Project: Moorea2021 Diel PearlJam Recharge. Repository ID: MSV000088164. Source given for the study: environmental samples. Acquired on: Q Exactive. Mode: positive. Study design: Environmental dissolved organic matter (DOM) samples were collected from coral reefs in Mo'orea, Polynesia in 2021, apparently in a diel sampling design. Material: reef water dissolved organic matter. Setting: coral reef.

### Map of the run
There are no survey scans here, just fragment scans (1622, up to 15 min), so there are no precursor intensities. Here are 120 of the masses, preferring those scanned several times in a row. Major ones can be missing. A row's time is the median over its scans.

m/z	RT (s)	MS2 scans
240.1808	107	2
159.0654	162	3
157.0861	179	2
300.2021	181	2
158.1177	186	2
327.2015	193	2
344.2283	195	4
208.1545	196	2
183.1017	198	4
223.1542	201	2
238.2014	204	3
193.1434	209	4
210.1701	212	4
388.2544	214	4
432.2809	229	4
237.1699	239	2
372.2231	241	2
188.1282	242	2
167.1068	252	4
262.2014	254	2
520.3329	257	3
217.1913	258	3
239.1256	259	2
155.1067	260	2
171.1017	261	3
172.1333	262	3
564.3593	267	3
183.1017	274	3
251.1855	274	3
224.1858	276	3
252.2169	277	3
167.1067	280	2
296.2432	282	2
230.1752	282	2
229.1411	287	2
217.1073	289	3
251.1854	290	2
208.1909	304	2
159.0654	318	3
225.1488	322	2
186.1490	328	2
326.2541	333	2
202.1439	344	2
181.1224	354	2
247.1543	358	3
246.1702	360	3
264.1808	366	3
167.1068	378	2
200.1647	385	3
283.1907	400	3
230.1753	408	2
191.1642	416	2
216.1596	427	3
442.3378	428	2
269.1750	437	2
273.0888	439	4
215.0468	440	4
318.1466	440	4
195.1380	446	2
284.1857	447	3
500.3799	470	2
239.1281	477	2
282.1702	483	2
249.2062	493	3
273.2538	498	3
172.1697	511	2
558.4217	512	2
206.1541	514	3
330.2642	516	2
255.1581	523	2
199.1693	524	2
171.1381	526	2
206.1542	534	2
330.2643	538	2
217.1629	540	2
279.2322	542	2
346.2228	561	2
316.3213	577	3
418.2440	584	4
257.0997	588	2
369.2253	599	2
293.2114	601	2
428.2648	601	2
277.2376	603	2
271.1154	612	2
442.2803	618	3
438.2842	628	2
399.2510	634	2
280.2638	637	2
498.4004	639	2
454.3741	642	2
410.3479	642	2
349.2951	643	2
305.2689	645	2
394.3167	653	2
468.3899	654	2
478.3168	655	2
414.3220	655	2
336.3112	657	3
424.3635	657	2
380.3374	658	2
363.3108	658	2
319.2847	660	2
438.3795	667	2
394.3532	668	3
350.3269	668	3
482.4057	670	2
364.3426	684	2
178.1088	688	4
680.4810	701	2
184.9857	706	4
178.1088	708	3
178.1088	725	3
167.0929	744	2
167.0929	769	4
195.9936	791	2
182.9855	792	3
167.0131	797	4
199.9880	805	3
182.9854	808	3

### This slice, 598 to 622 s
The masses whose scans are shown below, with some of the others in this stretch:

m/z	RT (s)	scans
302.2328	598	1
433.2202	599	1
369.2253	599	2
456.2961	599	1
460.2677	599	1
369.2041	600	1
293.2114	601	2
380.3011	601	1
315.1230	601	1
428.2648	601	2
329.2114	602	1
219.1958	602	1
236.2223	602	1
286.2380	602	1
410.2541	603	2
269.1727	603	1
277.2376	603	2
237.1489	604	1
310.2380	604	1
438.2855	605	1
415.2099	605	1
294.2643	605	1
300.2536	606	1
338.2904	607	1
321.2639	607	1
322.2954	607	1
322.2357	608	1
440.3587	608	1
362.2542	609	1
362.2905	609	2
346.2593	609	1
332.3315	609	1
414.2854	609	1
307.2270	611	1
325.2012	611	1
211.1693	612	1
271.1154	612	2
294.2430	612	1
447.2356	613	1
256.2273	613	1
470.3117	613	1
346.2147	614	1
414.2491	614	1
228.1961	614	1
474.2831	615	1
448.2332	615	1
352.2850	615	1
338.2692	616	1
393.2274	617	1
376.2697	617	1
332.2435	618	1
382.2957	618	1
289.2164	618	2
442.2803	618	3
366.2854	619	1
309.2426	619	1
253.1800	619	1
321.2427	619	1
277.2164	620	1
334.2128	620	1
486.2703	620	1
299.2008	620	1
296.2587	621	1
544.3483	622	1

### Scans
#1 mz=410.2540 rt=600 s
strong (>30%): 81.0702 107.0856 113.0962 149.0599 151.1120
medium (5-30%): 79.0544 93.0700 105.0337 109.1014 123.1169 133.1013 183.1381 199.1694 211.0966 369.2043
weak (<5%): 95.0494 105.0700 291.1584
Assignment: Likely formula C22H32O6 ([M+NH4]+, ion C22H36NO6+).
Peak formulas, by exact mass:
- 211.0966 C11H15O4+
- 199.1694 C12H23O2+
- 183.1381 C11H19O2+
- 151.1120 C10H15O+
- 149.0599 C9H9O2+
- 133.1013 C10H13+
- 123.1169 C9H15+
- 113.0962 C7H13O+
- 109.1014 C8H13+
- 107.0856 C8H11+
- 105.0700 C8H9+
- 105.0337 C7H5O+
- 93.0700 C7H9+
- 81.0702 C6H9+
- 79.0544 C6H7+

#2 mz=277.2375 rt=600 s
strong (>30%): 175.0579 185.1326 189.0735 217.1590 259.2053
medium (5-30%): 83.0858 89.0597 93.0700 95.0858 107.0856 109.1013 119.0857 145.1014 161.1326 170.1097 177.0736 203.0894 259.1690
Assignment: The ion is C15H33O4+. A better scan would help confirm this.

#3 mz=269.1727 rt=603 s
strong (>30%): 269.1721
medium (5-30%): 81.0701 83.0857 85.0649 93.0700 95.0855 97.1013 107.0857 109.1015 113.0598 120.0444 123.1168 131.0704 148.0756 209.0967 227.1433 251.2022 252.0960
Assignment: Ion formula probably C13H26NaO4+.
Peak formulas, by exact mass:
- 269.1721 precursor
- 131.0704 C6H11O3+
- 123.1168 C9H15+
- 113.0598 C6H9O2+
- 109.1015 C8H13+
- 107.0857 C8H11+
- 97.1013 C7H13+
- 95.0855 C7H11+
- 93.0700 C7H9+
- 85.0649 C5H9O+
- 83.0857 C6H11+
- 81.0701 C6H9+

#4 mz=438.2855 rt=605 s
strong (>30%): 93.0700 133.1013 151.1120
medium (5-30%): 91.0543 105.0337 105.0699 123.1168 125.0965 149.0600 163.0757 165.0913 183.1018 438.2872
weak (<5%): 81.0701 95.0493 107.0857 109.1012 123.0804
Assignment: The ion is C24H40NO6+.
Peak formulas, by exact mass:
- 438.2872 precursor
- 183.1018 C10H15O3+
- 165.0913 C10H13O2+
- 163.0757 C10H11O2+
- 151.1120 C10H15O+
- 149.0600 C9H9O2+
- 133.1013 C10H13+
- 125.0965 C8H13O+
- 123.1168 C9H15+
- 123.0804 C8H11O+
- 109.1012 C8H13+
- 107.0857 C8H11+
- 105.0699 C8H9+
- 105.0337 C7H5O+
- 95.0493 C6H7O+
- 93.0700 C7H9+
- 91.0543 C7H7+
- 81.0701 C6H9+

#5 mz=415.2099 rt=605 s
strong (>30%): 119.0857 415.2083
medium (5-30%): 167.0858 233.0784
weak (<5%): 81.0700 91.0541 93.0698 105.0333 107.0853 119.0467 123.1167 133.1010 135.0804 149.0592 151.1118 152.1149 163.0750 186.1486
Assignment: Comes out with scan 1, and together they fit one molecule, C22H32O6, as [M+NH4]+ there and [M+Na]+ here. That would make the ion C22H32NaO6+.
Peak formulas, by exact mass:
- 415.2083 precursor
- 233.0784 C11H14NaO4+
- 167.0858 C13H11+
- 163.0750 C10H11O2+
- 151.1118 C10H15O+
- 149.0592 C9H9O2+
- 135.0804 C9H11O+
- 133.1010 C10H13+
- 123.1167 C9H15+
- 119.0857 C9H11+
- 119.0467 C6H8NaO+
- 107.0853 C8H11+
- 105.0333 C7H5O+
- 93.0698 C7H9+
- 91.0541 C7H7+
- 81.0700 C6H9+

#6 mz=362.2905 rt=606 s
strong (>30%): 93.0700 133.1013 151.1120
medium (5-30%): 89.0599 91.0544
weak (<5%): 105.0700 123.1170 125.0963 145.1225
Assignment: Ion formula probably C19H40NO5+.
Peak formulas, by exact mass:
- 151.1120 C10H15O+
- 133.1013 C10H13+
- 105.0700 C8H9+
- 93.0700 C7H9+
- 91.0544 C7H7+

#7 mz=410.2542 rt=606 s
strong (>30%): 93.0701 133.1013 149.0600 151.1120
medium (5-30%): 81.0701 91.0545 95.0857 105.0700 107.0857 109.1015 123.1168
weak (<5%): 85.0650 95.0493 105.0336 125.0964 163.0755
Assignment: The ion is C22H36NO6+.
Peak formulas, by exact mass:
- 151.1120 C10H15O+
- 149.0600 C9H9O2+
- 133.1013 C10H13+
- 125.0964 C8H13O+
- 123.1168 C9H15+
- 109.1015 C8H13+
- 107.0857 C8H11+
- 105.0700 C8H9+
- 105.0336 C7H5O+
- 95.0857 C7H11+
- 93.0701 C7H9+
- 91.0545 C7H7+
- 81.0701 C6H9+

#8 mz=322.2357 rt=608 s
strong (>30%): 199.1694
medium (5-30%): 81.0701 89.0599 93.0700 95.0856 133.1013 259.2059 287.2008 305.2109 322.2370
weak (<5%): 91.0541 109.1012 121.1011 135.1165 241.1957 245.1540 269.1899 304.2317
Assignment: The ion is C17H33NNaO3+. Another ion of the same compound would help confirm this.
Peak formulas, by exact mass:
- 322.2370 precursor
- 199.1694 C12H23O2+
- 133.1013 C10H13+
- 109.1012 C8H13+
- 95.0856 C7H11+
- 93.0700 C7H9+
- 81.0701 C6H9+

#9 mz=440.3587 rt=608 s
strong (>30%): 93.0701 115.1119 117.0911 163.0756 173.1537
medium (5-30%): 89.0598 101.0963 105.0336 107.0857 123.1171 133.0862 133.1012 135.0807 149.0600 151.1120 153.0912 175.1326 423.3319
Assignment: Likely formula C22H46O7 ([M+NH4]+, ion C22H50NO7+). Likely class: Organooxygen compounds.
Candidates for C22H46O7 [M+NH4]+, with the chance of each:
- CCCCOCC(C)OCC(C)OCC(C)OCC(C)OCC(C)OCC(C)O 0.24
- CCCCOC(C)COC(C)COC(C)COC(C)COC(C)COC(C)CO 0.07
- not listed 0.69
Peak formulas, by exact mass:
- 423.3319 C22H47O7+ (NH3 lost)
- 175.1326 C9H19O3+
- 173.1537 C10H21O2+
- 163.0756 C10H11O2+
- 153.0912 C9H13O2+
- 151.1120 C10H15O+
- 149.0600 C9H9O2+
- 135.0807 C9H11O+
- 133.1012 C10H13+
- 133.0862 C6H13O3+
- 123.1171 C9H15+
- 117.0911 C6H13O2+
- 115.1119 C7H15O+
- 107.0857 C8H11+
- 105.0336 C7H5O+
- 101.0963 C6H13O+
- 93.0701 C7H9+
- 89.0598 C4H9O2+

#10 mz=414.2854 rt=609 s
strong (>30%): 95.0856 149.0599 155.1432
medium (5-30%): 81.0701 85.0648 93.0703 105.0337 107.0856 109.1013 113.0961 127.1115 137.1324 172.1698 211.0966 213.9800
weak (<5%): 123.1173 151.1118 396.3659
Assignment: Ion formula probably C22H40NO6+.
Peak formulas, by exact mass:
- 211.0966 C11H15O4+
- 172.1698 C10H22NO+
- 155.1432 C10H19O+
- 151.1118 C10H15O+
- 149.0599 C9H9O2+
- 137.1324 C10H17+
- 127.1115 C8H15O+
- 113.0961 C7H13O+
- 109.1013 C8H13+
- 107.0856 C8H11+
- 105.0337 C7H5O+
- 95.0856 C7H11+
- 93.0703 C7H9+
- 85.0648 C5H9O+
- 81.0701 C6H9+

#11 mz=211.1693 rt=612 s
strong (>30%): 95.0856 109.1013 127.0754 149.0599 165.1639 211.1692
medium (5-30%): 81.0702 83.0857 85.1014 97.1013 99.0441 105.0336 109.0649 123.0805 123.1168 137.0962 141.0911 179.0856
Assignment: Likely formula C13H22O2 ([M+H]+, ion C13H23O2+).
Peak formulas, by exact mass:
- 211.1692 precursor
- 165.1639 C12H21+ (CH2O2 lost)
- 141.0911 C8H13O2+ (C5H10 lost)
- 137.0962 C9H13O+ (C4H10O lost)
- 127.0754 C7H11O2+ (C6H12 lost)
- 123.1168 C9H15+ (C4H8O2 lost)
- 123.0805 C8H11O+ (C5H12O lost)
- 109.1013 C8H13+
- 109.0649 C7H9O+
- 99.0441 C5H7O2+
- 97.1013 C7H13+
- 95.0856 C7H11+
- 85.1014 C6H13+
- 83.0857 C6H11+
- 81.0702 C6H9+

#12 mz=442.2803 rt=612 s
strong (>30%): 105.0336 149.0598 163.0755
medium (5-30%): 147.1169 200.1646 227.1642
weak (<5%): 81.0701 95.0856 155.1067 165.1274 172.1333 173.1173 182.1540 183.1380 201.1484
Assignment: Ion formula probably C23H40NO7+.
Peak formulas, by exact mass:
- 227.1642 C13H23O3+
- 200.1646 C11H22NO2+
- 183.1380 C11H19O2+
- 182.1540 C11H20NO+
- 173.1173 C9H17O3+
- 172.1333 C9H18NO2+
- 165.1274 C11H17O+
- 163.0755 C10H11O2+
- 149.0598 C9H9O2+
- 147.1169 C11H15+
- 105.0336 C7H5O+
- 81.0701 C6H9+

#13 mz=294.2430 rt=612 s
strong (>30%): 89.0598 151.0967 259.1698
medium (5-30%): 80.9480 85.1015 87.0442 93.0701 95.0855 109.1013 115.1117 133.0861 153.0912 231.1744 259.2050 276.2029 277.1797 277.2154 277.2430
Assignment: The ion is C18H32NO2+.
Peak formulas, by exact mass:
- 259.2050 C18H27O+ (H2O + NH3 lost)
- 231.1744 C16H23O+
- 153.0912 C9H13O2+
- 115.1117 C7H15O+
- 109.1013 C8H13+
- 95.0855 C7H11+
- 93.0701 C7H9+
- 87.0442 C4H7O2+
- 85.1015 C6H13+

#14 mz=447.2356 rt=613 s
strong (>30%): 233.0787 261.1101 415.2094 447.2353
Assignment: Likely formula C23H36O7 ([M+Na]+, ion C23H36NaO7+).
Peak formulas, by exact mass:
- 447.2353 precursor
- 415.2094 C22H32NaO6+ (CH4O lost)
- 261.1101 C13H18NaO4+
- 233.0787 C11H14NaO4+

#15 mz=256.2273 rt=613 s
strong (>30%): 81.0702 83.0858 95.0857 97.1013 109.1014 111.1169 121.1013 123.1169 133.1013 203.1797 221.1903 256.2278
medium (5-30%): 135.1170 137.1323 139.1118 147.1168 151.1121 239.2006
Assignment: The ion is C15H30NO2+.
Peak formulas, by exact mass:
- 256.2278 precursor
- 239.2006 C15H27O2+ (NH3 lost)
- 221.1903 C15H25O+ (H2O + NH3 lost)
- 203.1797 C15H23+ (2 H2O + NH3 lost)
- 139.1118 C9H15O+
- 137.1323 C10H17+
- 135.1170 C10H15+
- 133.1013 C10H13+
- 123.1169 C9H15+
- 121.1013 C9H13+
- 111.1169 C8H15+
- 109.1014 C8H13+
- 97.1013 C7H13+
- 95.0857 C7H11+
- 83.0858 C6H11+
- 81.0702 C6H9+

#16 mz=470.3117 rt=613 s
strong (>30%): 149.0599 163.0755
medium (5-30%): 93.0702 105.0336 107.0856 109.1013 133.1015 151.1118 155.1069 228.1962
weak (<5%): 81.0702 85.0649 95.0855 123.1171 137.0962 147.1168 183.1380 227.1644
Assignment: Ion formula probably C25H44NO7+.
Peak formulas, by exact mass:
- 228.1962 C13H26NO2+
- 227.1644 C13H23O3+
- 163.0755 C10H11O2+
- 155.1069 C9H15O2+
- 151.1118 C10H15O+
- 149.0599 C9H9O2+
- 147.1168 C11H15+
- 133.1015 C10H13+
- 109.1013 C8H13+
- 107.0856 C8H11+
- 105.0336 C7H5O+
- 95.0855 C7H11+
- 93.0702 C7H9+

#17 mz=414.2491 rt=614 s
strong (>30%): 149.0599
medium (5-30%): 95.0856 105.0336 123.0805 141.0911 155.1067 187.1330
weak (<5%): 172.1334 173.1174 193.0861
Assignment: The ion is C21H36NO7+.
Peak formulas, by exact mass:
- 187.1330 C10H19O3+
- 155.1067 C9H15O2+
- 149.0599 C9H9O2+
- 141.0911 C8H13O2+
- 123.0805 C8H11O+
- 105.0336 C7H5O+
- 95.0856 C7H11+

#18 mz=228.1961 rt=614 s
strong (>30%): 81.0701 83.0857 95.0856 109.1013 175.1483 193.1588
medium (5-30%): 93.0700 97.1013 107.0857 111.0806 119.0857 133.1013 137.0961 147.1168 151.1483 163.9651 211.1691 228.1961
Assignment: The ion is C13H26NO2+. Likely class: Fatty Acyls.
Peak formulas, by exact mass:
- 228.1961 precursor
- 211.1691 C13H23O2+ (NH3 lost)
- 193.1588 C13H21O+ (H2O + NH3 lost)
- 175.1483 C13H19+ (2 H2O + NH3 lost)
- 151.1483 C11H19+ (C2H7NO2 lost)
- 147.1168 C11H15+
- 133.1013 C10H13+
- 119.0857 C9H11+
- 111.0806 C7H11O+
- 109.1013 C8H13+
- 107.0857 C8H11+
- 97.1013 C7H13+
- 95.0856 C7H11+
- 93.0700 C7H9+
- 83.0857 C6H11+
- 81.0701 C6H9+

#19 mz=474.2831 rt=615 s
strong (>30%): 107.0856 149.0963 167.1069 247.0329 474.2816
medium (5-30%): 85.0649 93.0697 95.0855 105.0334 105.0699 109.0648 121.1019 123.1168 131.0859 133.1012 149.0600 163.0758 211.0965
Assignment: Small ions: 167.1069 C10H15O2+, 149.0963 C10H13O+, 133.1012 C10H13+, 131.0859 C10H11+, 123.1168 C9H15+, 109.0648 C7H9O+, 107.0856 C8H11+, 105.0699 C8H9+, 95.0855 C7H11+, 93.0697 C7H9+, 85.0649 C5H9O+. Ranked ion formulas (unconfirmed): C20H45NO9P+ 0.13.

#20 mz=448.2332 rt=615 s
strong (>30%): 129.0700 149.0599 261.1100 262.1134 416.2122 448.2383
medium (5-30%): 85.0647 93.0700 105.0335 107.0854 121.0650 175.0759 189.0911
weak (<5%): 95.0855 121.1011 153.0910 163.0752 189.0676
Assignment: Small ions: 129.0700 C10H9+, 121.1011 C9H13+, 121.0650 C8H9O+, 107.0854 C8H11+, 95.0855 C7H11+, 93.0700 C7H9+, 85.0647 C5H9O+.

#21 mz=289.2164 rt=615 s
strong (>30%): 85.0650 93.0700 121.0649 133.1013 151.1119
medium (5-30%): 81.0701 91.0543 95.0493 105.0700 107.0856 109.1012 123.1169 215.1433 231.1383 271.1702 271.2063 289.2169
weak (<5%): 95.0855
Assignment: The ion is C19H29O2+.
Peak formulas, by exact mass:
- 289.2169 precursor
- 271.2063 C19H27O+ (H2O lost)
- 231.1383 C15H19O2+ (C4H10 lost)
- 215.1433 C15H19O+ (C4H10O lost)
- 151.1119 C10H15O+
- 133.1013 C10H13+
- 123.1169 C9H15+
- 121.0649 C8H9O+
- 109.1012 C8H13+
- 107.0856 C8H11+
- 105.0700 C8H9+
- 95.0855 C7H11+
- 95.0493 C6H7O+
- 93.0700 C7H9+
- 91.0543 C7H7+
- 85.0650 C5H9O+
- 81.0701 C6H9+

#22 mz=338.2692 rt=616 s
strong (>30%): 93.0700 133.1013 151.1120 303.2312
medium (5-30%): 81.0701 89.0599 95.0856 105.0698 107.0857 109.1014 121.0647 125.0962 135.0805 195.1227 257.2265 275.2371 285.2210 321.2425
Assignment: Likely formula C20H32O3 ([M+NH4]+, ion C20H36NO3+).
Peak formulas, by exact mass:
- 321.2425 C20H33O3+ (NH3 lost)
- 285.2210 C20H29O+ (2 H2O + NH3 lost)
- 275.2371 C19H31O+ (CH5NO2 lost)
- 257.2265 C19H29+
- 151.1120 C10H15O+
- 135.0805 C9H11O+
- 133.1013 C10H13+
- 125.0962 C8H13O+
- 121.0647 C8H9O+
- 109.1014 C8H13+
- 107.0857 C8H11+
- 105.0698 C8H9+
- 95.0856 C7H11+
- 93.0700 C7H9+
- 81.0701 C6H9+

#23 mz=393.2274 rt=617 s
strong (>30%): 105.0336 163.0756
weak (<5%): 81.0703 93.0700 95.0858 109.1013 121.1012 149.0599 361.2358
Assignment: Ion formula probably C22H33O6+.
Peak formulas, by exact mass:
- 163.0756 C10H11O2+
- 149.0599 C9H9O2+
- 109.1013 C8H13+
- 105.0336 C7H5O+
- 95.0858 C7H11+

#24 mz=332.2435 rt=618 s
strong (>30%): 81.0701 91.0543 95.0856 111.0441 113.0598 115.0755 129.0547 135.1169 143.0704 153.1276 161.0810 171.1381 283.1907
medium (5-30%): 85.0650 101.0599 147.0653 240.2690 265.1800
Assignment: The ion is C17H34NO5+.
Peak formulas, by exact mass:
- 283.1907 C16H27O4+
- 265.1800 C16H25O3+
- 171.1381 C10H19O2+
- 161.0810 C7H13O4+
- 153.1276 C10H17O+
- 147.0653 C6H11O4+
- 143.0704 C7H11O3+
- 135.1169 C10H15+
- 129.0547 C6H9O3+
- 115.0755 C6H11O2+
- 113.0598 C6H9O2+
- 111.0441 C6H7O2+
- 101.0599 C5H9O2+
- 95.0856 C7H11+
- 91.0543 C7H7+
- 85.0650 C5H9O+
- 81.0701 C6H9+

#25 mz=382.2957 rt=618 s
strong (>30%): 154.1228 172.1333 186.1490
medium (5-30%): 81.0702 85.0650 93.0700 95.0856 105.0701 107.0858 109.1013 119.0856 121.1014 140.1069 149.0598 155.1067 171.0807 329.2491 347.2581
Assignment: The ion is C22H40NO4+.
Peak formulas, by exact mass:
- 347.2581 C22H35O3+ (H2O + NH3 lost)
- 186.1490 C10H20NO2+
- 172.1333 C9H18NO2+
- 171.0807 C12H11O+
- 155.1067 C9H15O2+
- 154.1228 C9H16NO+
- 149.0598 C9H9O2+
- 140.1069 C8H14NO+
- 121.1014 C9H13+
- 119.0856 C9H11+
- 109.1013 C8H13+
- 107.0858 C8H11+
- 105.0701 C8H9+
- 95.0856 C7H11+
- 93.0700 C7H9+
- 85.0650 C5H9O+
- 81.0702 C6H9+

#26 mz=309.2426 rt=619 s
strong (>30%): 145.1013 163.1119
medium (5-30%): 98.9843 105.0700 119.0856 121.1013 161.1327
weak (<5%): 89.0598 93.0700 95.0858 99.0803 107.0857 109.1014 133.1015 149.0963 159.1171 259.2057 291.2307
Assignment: The ion is C19H33O3+.
Peak formulas, by exact mass:
- 163.1119 C11H15O+
- 161.1327 C12H17+
- 145.1013 C11H13+
- 133.1015 C10H13+
- 121.1013 C9H13+
- 119.0856 C9H11+
- 109.1014 C8H13+
- 107.0857 C8H11+
- 105.0700 C8H9+

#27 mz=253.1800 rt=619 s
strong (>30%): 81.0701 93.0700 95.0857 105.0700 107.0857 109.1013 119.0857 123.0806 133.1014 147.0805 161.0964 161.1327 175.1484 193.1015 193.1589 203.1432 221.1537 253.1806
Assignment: The ion is C15H25O3+.
Peak formulas, by exact mass:
- 253.1806 precursor
- 221.1537 C14H21O2+ (CH4O lost)
- 203.1432 C14H19O+
- 193.1589 C13H21O+ (C2H4O2 lost)
- 175.1484 C13H19+ (C2H6O3 lost)
- 161.1327 C12H17+ (C3H8O3 lost)
- 133.1014 C10H13+
- 123.0806 C8H11O+
- 119.0857 C9H11+
- 109.1013 C8H13+
- 107.0857 C8H11+
- 105.0700 C8H9+
- 95.0857 C7H11+
- 93.0700 C7H9+
- 81.0701 C6H9+

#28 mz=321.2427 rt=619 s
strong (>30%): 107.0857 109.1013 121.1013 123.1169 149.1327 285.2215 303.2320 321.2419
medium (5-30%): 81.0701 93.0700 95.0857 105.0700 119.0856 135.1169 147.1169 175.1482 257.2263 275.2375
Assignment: Comes out with scan 22, and together they fit one molecule, C20H32O3, as [M+NH4]+ there and [M+H]+ here. That would make the ion C20H33O3+.
Peak formulas, by exact mass:
- 321.2419 precursor
- 303.2320 C20H31O2+ (H2O lost)
- 285.2215 C20H29O+ (2 H2O lost)
- 275.2375 C19H31O+ (CH2O2 lost)
- 257.2263 C19H29+ (CH2O2 + H2O lost)
- 175.1482 C13H19+
- 149.1327 C11H17+
- 147.1169 C11H15+
- 135.1169 C10H15+
- 123.1169 C9H15+
- 121.1013 C9H13+
- 119.0856 C9H11+
- 109.1013 C8H13+
- 107.0857 C8H11+
- 105.0700 C8H9+
- 95.0857 C7H11+
- 93.0700 C7H9+
- 81.0701 C6H9+

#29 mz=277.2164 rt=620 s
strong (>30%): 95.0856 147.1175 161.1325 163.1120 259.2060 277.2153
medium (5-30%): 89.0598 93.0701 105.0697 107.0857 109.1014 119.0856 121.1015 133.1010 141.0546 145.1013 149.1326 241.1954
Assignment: The ion is C18H29O2+. Possibly formed in the source.
Peak formulas, by exact mass:
- 277.2153 precursor
- 259.2060 C18H27O+ (H2O lost)
- 241.1954 C18H25+ (2 H2O lost)
- 163.1120 C11H15O+
- 161.1325 C12H17+
- 149.1326 C11H17+
- 147.1175 C11H15+
- 145.1013 C11H13+
- 133.1010 C10H13+
- 121.1015 C9H13+
- 119.0856 C9H11+
- 109.1014 C8H13+
- 107.0857 C8H11+
- 105.0697 C8H9+
- 95.0856 C7H11+
- 93.0701 C7H9+

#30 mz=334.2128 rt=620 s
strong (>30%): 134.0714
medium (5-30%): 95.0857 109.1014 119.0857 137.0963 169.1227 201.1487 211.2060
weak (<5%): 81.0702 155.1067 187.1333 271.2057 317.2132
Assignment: Ion formula probably C18H28N3O3+.
Peak formulas, by exact mass:
- 201.1487 C11H21O3+
- 169.1227 C10H17O2+
- 137.0963 C9H13O+
- 134.0714 C7H8N3+
- 119.0857 C9H11+
- 109.1014 C8H13+
- 95.0857 C7H11+

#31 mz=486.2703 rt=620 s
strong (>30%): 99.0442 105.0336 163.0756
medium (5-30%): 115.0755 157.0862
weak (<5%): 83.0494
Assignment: Formula only (level 4): C24H36O9, [M+NH4]+.
Peak formulas, by exact mass:
- 163.0756 C10H11O2+
- 157.0862 C8H13O3+
- 115.0755 C6H11O2+
- 105.0336 C7H5O+
- 99.0442 C5H7O2+

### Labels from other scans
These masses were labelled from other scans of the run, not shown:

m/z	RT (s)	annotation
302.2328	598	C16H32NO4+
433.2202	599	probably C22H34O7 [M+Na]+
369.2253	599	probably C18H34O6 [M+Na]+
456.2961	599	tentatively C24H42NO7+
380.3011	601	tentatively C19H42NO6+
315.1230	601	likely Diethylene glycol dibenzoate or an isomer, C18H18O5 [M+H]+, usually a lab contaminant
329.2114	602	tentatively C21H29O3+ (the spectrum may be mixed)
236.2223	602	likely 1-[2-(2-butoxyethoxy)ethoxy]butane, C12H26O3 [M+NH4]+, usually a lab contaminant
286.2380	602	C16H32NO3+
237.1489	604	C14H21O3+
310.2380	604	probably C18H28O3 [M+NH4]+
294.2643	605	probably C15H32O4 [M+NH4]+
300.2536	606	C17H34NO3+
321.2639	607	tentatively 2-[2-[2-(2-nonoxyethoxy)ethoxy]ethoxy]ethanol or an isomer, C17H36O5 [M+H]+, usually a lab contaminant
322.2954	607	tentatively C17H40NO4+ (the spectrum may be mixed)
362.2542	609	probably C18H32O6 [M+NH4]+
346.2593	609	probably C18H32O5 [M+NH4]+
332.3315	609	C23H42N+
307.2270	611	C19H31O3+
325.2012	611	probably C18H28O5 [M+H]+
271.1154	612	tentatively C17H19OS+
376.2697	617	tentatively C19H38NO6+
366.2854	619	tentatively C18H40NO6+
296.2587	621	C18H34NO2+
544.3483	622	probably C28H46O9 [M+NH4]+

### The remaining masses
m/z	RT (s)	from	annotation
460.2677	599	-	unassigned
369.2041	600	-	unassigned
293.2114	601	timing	probably [M+H]+ of the molecule that gives 310.2380 (C18H28O3)
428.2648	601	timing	probably [M+NH4]+ of the molecule that gives 433.2202 (C22H34O7)
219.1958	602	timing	probably [M+H]+ of the molecule that gives 236.2223 (likely 1-[2-(2-butoxyethoxy)ethoxy]butane), usually a lab contaminant
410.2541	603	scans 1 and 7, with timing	probably [M+NH4]+ of the molecule that gives 415.2099 (C22H32O6)
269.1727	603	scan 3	tentatively C13H26NaO4+
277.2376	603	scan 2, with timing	probably [M+H]+ of the molecule that gives 294.2643 (C15H32O4)
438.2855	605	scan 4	C24H40NO6+
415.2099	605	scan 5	probably C22H32O6 [M+Na]+
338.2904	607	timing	probably [M+NH4]+ of the molecule that gives 321.2639 (C17H36O5), usually a lab contaminant
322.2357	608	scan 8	probably C17H33NNaO3+
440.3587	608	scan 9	probably C22H46O7 [M+NH4]+, in a PEG-type series, so probably a contaminant
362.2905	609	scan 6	tentatively C19H40NO5+
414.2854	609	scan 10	tentatively C22H40NO6+
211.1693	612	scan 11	probably C13H22O2 [M+H]+
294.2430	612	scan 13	C18H32NO2+
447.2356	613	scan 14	probably C23H36O7 [M+Na]+
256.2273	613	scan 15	C15H30NO2+
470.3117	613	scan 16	tentatively C25H44NO7+
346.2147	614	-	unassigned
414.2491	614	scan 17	C21H36NO7+
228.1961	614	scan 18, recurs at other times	C13H26NO2+ (perhaps background, or a peak's tail)
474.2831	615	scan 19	unassigned
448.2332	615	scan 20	unassigned
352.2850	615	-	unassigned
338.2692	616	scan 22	probably C20H32O3 [M+NH4]+
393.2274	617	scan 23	tentatively C22H33O6+
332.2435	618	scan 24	C17H34NO5+
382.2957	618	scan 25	C22H40NO4+
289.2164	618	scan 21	C19H29O2+
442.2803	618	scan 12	tentatively C23H40NO7+
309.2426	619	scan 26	C19H33O3+
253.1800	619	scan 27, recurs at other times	C15H25O3+ (perhaps background, or a peak's tail)
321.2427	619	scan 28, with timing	probably [M+H]+ of the molecule that gives 338.2692 (C20H32O3)
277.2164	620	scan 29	C18H29O2+
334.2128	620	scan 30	tentatively C18H28N3O3+
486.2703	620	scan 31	probably C24H36O9 [M+NH4]+
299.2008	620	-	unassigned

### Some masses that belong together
- At 599 s, 2 masses probably come from one molecule, C22H34O7: 433.2202 [M+Na]+ and 428.2648 [M+NH4]+.
- At 602 s, 2 masses probably come from one molecule, likely 1-[2-(2-butoxyethoxy)ethoxy]butane (C12H26O3), usually a lab contaminant: 236.2223 [M+NH4]+ and 219.1958 [M+H]+.
- At 604 s, 2 masses probably come from one molecule, C18H28O3: 310.2380 [M+NH4]+ and 293.2114 [M+H]+.
- At 605 s, 2 masses probably come from one molecule, C22H32O6: 415.2099 [M+Na]+ and 410.2541 [M+NH4]+.
- At 605 s, 2 masses probably come from one molecule, C15H32O4: 294.2643 [M+NH4]+ and 277.2376 [M+H]+.
- At 607 s, 2 masses probably come from one molecule, tentatively 2-[2-[2-(2-nonoxyethoxy)ethoxy]ethoxy]ethanol or an isomer (C17H36O5), usually a lab contaminant: 321.2639 [M+H]+ and 338.2904 [M+NH4]+.
- At 616 s, 2 masses probably come from one molecule, C20H32O3: 338.2692 [M+NH4]+ and 321.2427 [M+H]+.